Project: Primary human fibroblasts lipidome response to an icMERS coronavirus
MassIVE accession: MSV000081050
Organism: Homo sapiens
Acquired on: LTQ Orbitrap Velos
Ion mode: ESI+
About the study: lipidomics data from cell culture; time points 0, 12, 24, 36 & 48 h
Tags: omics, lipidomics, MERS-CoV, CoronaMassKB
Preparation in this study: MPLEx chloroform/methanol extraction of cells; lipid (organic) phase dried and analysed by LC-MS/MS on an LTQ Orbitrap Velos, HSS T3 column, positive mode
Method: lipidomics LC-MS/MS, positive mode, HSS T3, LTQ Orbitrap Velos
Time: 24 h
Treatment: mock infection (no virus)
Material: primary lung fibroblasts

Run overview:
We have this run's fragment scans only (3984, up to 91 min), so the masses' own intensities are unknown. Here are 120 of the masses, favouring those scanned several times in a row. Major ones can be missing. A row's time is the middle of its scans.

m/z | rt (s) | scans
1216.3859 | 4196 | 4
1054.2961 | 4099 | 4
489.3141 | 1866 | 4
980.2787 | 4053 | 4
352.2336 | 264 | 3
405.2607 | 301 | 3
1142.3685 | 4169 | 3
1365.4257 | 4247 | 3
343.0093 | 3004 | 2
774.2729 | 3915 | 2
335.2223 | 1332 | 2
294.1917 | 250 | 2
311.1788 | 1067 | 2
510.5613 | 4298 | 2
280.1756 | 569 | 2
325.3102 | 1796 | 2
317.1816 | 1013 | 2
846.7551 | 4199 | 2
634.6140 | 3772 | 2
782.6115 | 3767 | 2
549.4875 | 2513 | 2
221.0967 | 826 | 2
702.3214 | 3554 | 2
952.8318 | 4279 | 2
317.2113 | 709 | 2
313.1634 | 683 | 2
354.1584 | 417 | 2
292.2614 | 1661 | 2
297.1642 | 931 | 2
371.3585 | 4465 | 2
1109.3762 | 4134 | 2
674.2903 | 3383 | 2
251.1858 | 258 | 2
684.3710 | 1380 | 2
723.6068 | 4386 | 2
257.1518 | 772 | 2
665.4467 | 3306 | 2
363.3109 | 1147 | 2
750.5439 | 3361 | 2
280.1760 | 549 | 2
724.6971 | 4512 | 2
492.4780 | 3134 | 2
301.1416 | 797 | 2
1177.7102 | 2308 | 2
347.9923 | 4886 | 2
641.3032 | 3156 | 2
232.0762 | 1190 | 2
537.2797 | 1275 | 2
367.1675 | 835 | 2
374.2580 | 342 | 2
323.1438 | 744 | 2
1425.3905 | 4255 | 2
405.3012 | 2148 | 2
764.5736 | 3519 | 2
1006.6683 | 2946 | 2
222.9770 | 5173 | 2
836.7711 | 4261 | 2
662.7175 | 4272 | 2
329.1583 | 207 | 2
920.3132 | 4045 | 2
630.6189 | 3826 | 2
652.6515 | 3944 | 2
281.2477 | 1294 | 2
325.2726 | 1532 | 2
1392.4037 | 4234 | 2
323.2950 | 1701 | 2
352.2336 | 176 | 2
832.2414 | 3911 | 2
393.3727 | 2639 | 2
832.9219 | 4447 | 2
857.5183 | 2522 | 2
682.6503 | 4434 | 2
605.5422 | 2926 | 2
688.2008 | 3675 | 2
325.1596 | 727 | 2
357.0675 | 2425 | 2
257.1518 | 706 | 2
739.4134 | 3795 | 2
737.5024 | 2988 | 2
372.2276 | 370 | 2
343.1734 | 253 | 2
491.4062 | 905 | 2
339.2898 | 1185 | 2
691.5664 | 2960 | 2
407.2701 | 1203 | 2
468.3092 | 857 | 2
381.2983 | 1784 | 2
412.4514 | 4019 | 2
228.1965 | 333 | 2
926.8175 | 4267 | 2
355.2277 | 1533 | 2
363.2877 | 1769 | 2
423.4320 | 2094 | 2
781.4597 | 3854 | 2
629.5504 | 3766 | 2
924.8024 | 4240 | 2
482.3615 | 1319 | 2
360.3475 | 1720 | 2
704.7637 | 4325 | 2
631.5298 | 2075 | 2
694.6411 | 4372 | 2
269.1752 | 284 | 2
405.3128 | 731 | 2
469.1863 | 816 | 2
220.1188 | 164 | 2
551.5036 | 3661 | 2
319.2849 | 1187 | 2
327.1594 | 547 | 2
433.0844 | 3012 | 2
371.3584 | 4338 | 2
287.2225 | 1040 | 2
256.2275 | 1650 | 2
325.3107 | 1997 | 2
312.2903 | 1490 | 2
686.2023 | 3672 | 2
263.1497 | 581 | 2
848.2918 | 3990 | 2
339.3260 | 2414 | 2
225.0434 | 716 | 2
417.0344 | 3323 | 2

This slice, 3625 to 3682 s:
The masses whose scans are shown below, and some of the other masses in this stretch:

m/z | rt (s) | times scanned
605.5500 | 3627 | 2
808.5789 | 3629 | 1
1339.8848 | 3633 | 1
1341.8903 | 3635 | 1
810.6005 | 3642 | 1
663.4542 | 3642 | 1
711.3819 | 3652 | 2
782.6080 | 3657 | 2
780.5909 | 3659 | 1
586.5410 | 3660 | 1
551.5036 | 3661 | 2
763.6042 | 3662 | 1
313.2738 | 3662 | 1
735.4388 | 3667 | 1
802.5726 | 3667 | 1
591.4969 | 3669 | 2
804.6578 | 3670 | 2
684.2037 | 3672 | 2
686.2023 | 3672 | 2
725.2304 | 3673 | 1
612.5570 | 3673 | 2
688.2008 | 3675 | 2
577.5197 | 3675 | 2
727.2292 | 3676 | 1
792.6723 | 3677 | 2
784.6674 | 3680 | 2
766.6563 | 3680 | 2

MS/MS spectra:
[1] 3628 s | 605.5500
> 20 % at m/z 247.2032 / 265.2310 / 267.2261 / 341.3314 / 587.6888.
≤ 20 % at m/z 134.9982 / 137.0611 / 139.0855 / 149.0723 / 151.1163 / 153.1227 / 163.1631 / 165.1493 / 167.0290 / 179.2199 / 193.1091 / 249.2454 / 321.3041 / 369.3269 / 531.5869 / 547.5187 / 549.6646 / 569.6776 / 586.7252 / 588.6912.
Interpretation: Composition C39H73O4+; not identified further. This scan alone may not settle the call. Some main peaks are unassigned, so the spectrum may be mixed.

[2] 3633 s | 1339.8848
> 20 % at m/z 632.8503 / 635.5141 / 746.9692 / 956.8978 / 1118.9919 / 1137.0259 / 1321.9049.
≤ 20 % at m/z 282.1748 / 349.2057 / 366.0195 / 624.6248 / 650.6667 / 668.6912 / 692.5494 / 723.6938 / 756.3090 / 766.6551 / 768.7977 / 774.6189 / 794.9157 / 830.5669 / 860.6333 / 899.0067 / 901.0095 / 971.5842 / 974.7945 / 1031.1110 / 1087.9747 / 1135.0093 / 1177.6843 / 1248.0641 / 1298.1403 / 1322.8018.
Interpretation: Ion formula probably C68H127N2O23+. Another ion of the same compound would help confirm this. Some main peaks are unassigned, so the spectrum may be mixed.

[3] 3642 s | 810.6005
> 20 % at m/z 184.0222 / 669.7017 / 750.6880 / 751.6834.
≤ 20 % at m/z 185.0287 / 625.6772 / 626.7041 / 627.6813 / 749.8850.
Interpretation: Ion formula probably C46H85NO8P+. Some main peaks are unassigned, so the spectrum may be mixed.

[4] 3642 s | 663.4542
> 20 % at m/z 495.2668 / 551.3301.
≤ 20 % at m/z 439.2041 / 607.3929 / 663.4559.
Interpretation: Likely Tris(2,4-di-tert-butylphenyl)phosphate, CC(C)(C)c1ccc(OP(=O)(Oc2ccc(C(C)(C)C)cc2C(C)(C)C)Oc2ccc(C(C)(C)C)cc2C(C)(C)C)c(C(C)(C)C)c1 (C42H63O4P, [M+H]+). (p = 0.80). Likely class: Organic phosphoric acids and derivatives.
Possible structures for C42H63O4P [M+H]+ (probability): 0.80 Tris(2,4-di-tert-butylphenyl)phosphate, CC(C)(C)c1ccc(OP(=O)(Oc2ccc(C(C)(C)C)cc2C(C)(C)C)Oc2ccc(C(C)(C)C)cc2C(C)(C)C)c(C(C)(C)C)c1; 0.04 tris(3,5-ditert-butylphenyl) phosphate, CC(C)(C)c1cc(OP(=O)(Oc2cc(C(C)(C)C)cc(C(C)(C)C)c2)Oc2cc(C(C)(C)C)cc(C(C)(C)C)c2)cc(C(C)(C)C)c1; 0.16 something else
Annotated peaks: 663.4559 C42H64O4P+ precursor; 607.3929 C38H56O4P+ (loss of C4H8); 551.3301 C34H48O4P+ (loss of C8H16); 495.2668 C30H40O4P+ (loss of C12H24); 439.2041 C26H32O4P+

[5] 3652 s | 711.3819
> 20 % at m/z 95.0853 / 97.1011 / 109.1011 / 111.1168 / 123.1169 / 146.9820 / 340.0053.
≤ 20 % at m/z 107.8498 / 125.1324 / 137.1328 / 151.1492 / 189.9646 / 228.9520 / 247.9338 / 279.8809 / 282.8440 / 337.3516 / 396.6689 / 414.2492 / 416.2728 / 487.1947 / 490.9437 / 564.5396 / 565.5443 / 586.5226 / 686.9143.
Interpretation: Low-mass fragments fit 137.1328 C10H17+, 125.1324 C9H17+, 123.1169 C9H15+, 111.1168 C8H15+, 109.1011 C8H13+, 97.1011 C7H13+, 95.0853 C7H11+. No formula scored well. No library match.

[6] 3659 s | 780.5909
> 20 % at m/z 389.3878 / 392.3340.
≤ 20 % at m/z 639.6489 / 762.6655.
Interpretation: Ion formula probably C45H83NO7P+. This scan alone may not settle the call.

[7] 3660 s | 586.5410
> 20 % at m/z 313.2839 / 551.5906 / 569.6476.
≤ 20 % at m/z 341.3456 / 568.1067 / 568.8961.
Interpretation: Ion formula probably C35H72NO5+. This scan alone may not settle the call. Some main peaks are unassigned, so the spectrum may be mixed.

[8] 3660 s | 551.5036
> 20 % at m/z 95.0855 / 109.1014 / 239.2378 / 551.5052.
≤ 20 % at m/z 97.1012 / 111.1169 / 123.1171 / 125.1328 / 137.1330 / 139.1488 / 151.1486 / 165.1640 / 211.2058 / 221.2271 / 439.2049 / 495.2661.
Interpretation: Composition C35H67O4+; not identified further. (p = 1.00). Likely class: Glycerolipids.
Annotated peaks: 551.5052 C35H67O4+ precursor; 239.2378 C16H31O+; 221.2271 C16H29+; 165.1640 C12H21+; 151.1486 C11H19+; 137.1330 C10H17+; 125.1328 C9H17+; 123.1171 C9H15+; 111.1169 C8H15+; 109.1014 C8H13+; 97.1012 C7H13+; 95.0855 C7H11+

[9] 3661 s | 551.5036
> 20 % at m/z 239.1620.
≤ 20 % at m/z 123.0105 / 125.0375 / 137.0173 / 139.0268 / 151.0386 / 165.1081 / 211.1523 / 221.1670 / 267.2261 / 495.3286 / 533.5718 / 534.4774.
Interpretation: Composition C35H67O4+; not identified further. This scan alone may not settle the call.

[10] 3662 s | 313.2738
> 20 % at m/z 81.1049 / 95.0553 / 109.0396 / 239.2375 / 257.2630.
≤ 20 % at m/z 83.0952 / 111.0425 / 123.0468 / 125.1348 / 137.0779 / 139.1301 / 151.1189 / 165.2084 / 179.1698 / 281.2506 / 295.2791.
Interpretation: Ion formula probably C19H37O3+. Some main peaks are unassigned, so the spectrum may be mixed.

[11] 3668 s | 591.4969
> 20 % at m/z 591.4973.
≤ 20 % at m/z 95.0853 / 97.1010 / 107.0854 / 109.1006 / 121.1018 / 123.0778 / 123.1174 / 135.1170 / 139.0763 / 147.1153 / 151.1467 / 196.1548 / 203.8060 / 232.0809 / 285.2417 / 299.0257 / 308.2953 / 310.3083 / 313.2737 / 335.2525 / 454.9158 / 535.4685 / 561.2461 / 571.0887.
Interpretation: Ion formula probably C35H68NaO5+.
Annotated peaks: 591.4973 C35H68NaO5+ precursor; 535.4685 C32H64NaO4+ (loss of C3H4O); 313.2737 C19H37O3+; 285.2417 C17H33O3+; 139.0763 C8H11O2+; 135.1170 C10H15+; 123.1174 C9H15+; 123.0778 C6H12NaO+; 121.1018 C9H13+; 109.1006 C8H13+; 107.0854 C8H11+; 97.1010 C7H13+; 95.0853 C7H11+

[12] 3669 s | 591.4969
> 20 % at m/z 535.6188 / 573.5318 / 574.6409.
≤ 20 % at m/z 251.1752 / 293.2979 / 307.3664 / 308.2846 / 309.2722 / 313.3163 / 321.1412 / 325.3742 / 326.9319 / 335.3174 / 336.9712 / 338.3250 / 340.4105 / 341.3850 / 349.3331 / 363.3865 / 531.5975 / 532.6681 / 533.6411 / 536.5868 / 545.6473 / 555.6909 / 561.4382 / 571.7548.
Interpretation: Composition C35H68NaO5+; not identified further. This scan alone may not settle the call.

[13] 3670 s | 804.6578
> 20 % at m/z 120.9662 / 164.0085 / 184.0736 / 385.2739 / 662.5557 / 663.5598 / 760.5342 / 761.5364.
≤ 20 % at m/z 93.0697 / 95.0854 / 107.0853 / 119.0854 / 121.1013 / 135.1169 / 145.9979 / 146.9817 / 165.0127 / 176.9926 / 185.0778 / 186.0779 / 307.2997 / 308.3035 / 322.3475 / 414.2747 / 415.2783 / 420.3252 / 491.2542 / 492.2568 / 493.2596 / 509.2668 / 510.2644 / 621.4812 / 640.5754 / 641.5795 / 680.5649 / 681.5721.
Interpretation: Low-mass fragments fit 135.1169 C10H15+, 121.1013 C9H13+, 119.0854 C9H11+, 107.0853 C8H11+, 95.0854 C7H11+. No formula scored well. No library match.

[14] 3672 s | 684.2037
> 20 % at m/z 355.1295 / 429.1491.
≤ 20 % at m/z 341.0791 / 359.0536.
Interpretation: Likely siloxane background ion. This scan alone may not settle the call. (p = 0.93)

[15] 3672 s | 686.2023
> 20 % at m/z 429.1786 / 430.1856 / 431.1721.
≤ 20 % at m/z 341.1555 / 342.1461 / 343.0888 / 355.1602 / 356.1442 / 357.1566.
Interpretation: Likely siloxane background ion. This scan alone may not settle the call. (p = 0.93)

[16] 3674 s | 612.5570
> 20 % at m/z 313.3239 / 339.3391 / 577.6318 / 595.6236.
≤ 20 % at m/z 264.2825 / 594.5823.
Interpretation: Ion formula probably C37H74NO5+. This scan alone may not settle the call. Some main peaks are unassigned, so the spectrum may be mixed.

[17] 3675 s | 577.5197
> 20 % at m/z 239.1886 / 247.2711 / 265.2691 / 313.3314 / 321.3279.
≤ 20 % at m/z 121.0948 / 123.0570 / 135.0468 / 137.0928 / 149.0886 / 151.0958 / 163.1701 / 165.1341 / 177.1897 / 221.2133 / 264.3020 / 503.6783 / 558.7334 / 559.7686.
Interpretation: Composition C37H69O4+; not identified further. This scan alone may not settle the call. Some main peaks are unassigned, so the spectrum may be mixed.

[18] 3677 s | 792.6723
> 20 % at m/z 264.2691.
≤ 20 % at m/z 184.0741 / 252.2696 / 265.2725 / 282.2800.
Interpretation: A weak lead: HexCer 42:2;O2, C48H91NO8, [M+H-H2O]+. (p = 0.70).
Annotated peaks: 282.2800 C18H36NO+; 264.2691 C18H34N+; 252.2696 C17H34N+

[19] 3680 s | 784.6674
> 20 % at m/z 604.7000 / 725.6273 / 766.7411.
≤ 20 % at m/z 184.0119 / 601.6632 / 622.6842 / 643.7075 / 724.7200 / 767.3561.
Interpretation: Composition C46H90NO8+; not identified further. This scan alone may not settle the call. Some main peaks are unassigned, so the spectrum may be mixed.

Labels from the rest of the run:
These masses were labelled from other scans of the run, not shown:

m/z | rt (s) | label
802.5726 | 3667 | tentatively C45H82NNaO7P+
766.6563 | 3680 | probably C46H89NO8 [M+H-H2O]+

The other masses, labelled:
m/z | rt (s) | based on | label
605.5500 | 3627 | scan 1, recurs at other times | probably C39H73O4+ (the spectrum may be mixed) (perhaps background, or a peak's tail)
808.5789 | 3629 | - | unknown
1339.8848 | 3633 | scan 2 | tentatively C68H127N2O23+ (the spectrum may be mixed)
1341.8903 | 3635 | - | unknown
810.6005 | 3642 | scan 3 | tentatively C46H85NO8P+ (the spectrum may be mixed)
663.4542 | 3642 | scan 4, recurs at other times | likely Tris(2,4-di-tert-butylphenyl)phosphate, C42H63O4P [M+H]+, usually a lab contaminant (perhaps background, or a peak's tail)
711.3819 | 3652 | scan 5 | unknown
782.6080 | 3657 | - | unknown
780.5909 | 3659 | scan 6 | tentatively C45H83NO7P+
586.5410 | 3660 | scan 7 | tentatively C35H72NO5+ (the spectrum may be mixed)
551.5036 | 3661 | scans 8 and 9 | C35H67O4+
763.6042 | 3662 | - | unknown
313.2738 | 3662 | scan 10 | tentatively C19H37O3+ (the spectrum may be mixed)
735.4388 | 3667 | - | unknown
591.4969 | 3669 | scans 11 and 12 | tentatively C35H68NaO5+
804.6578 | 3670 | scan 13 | unknown
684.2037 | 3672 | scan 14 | probably a siloxane background ion
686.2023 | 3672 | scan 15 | probably a siloxane background ion
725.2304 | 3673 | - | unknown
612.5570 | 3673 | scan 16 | tentatively C37H74NO5+ (the spectrum may be mixed)
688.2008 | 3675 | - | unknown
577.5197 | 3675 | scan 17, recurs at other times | probably C37H69O4+ (the spectrum may be mixed) (perhaps background, or a peak's tail)
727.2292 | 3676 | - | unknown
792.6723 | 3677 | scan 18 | tentatively HexCer 42:2;O2, C48H91NO8 [M+H-H2O]+
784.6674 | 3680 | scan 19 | probably C46H90NO8+ (the spectrum may be mixed)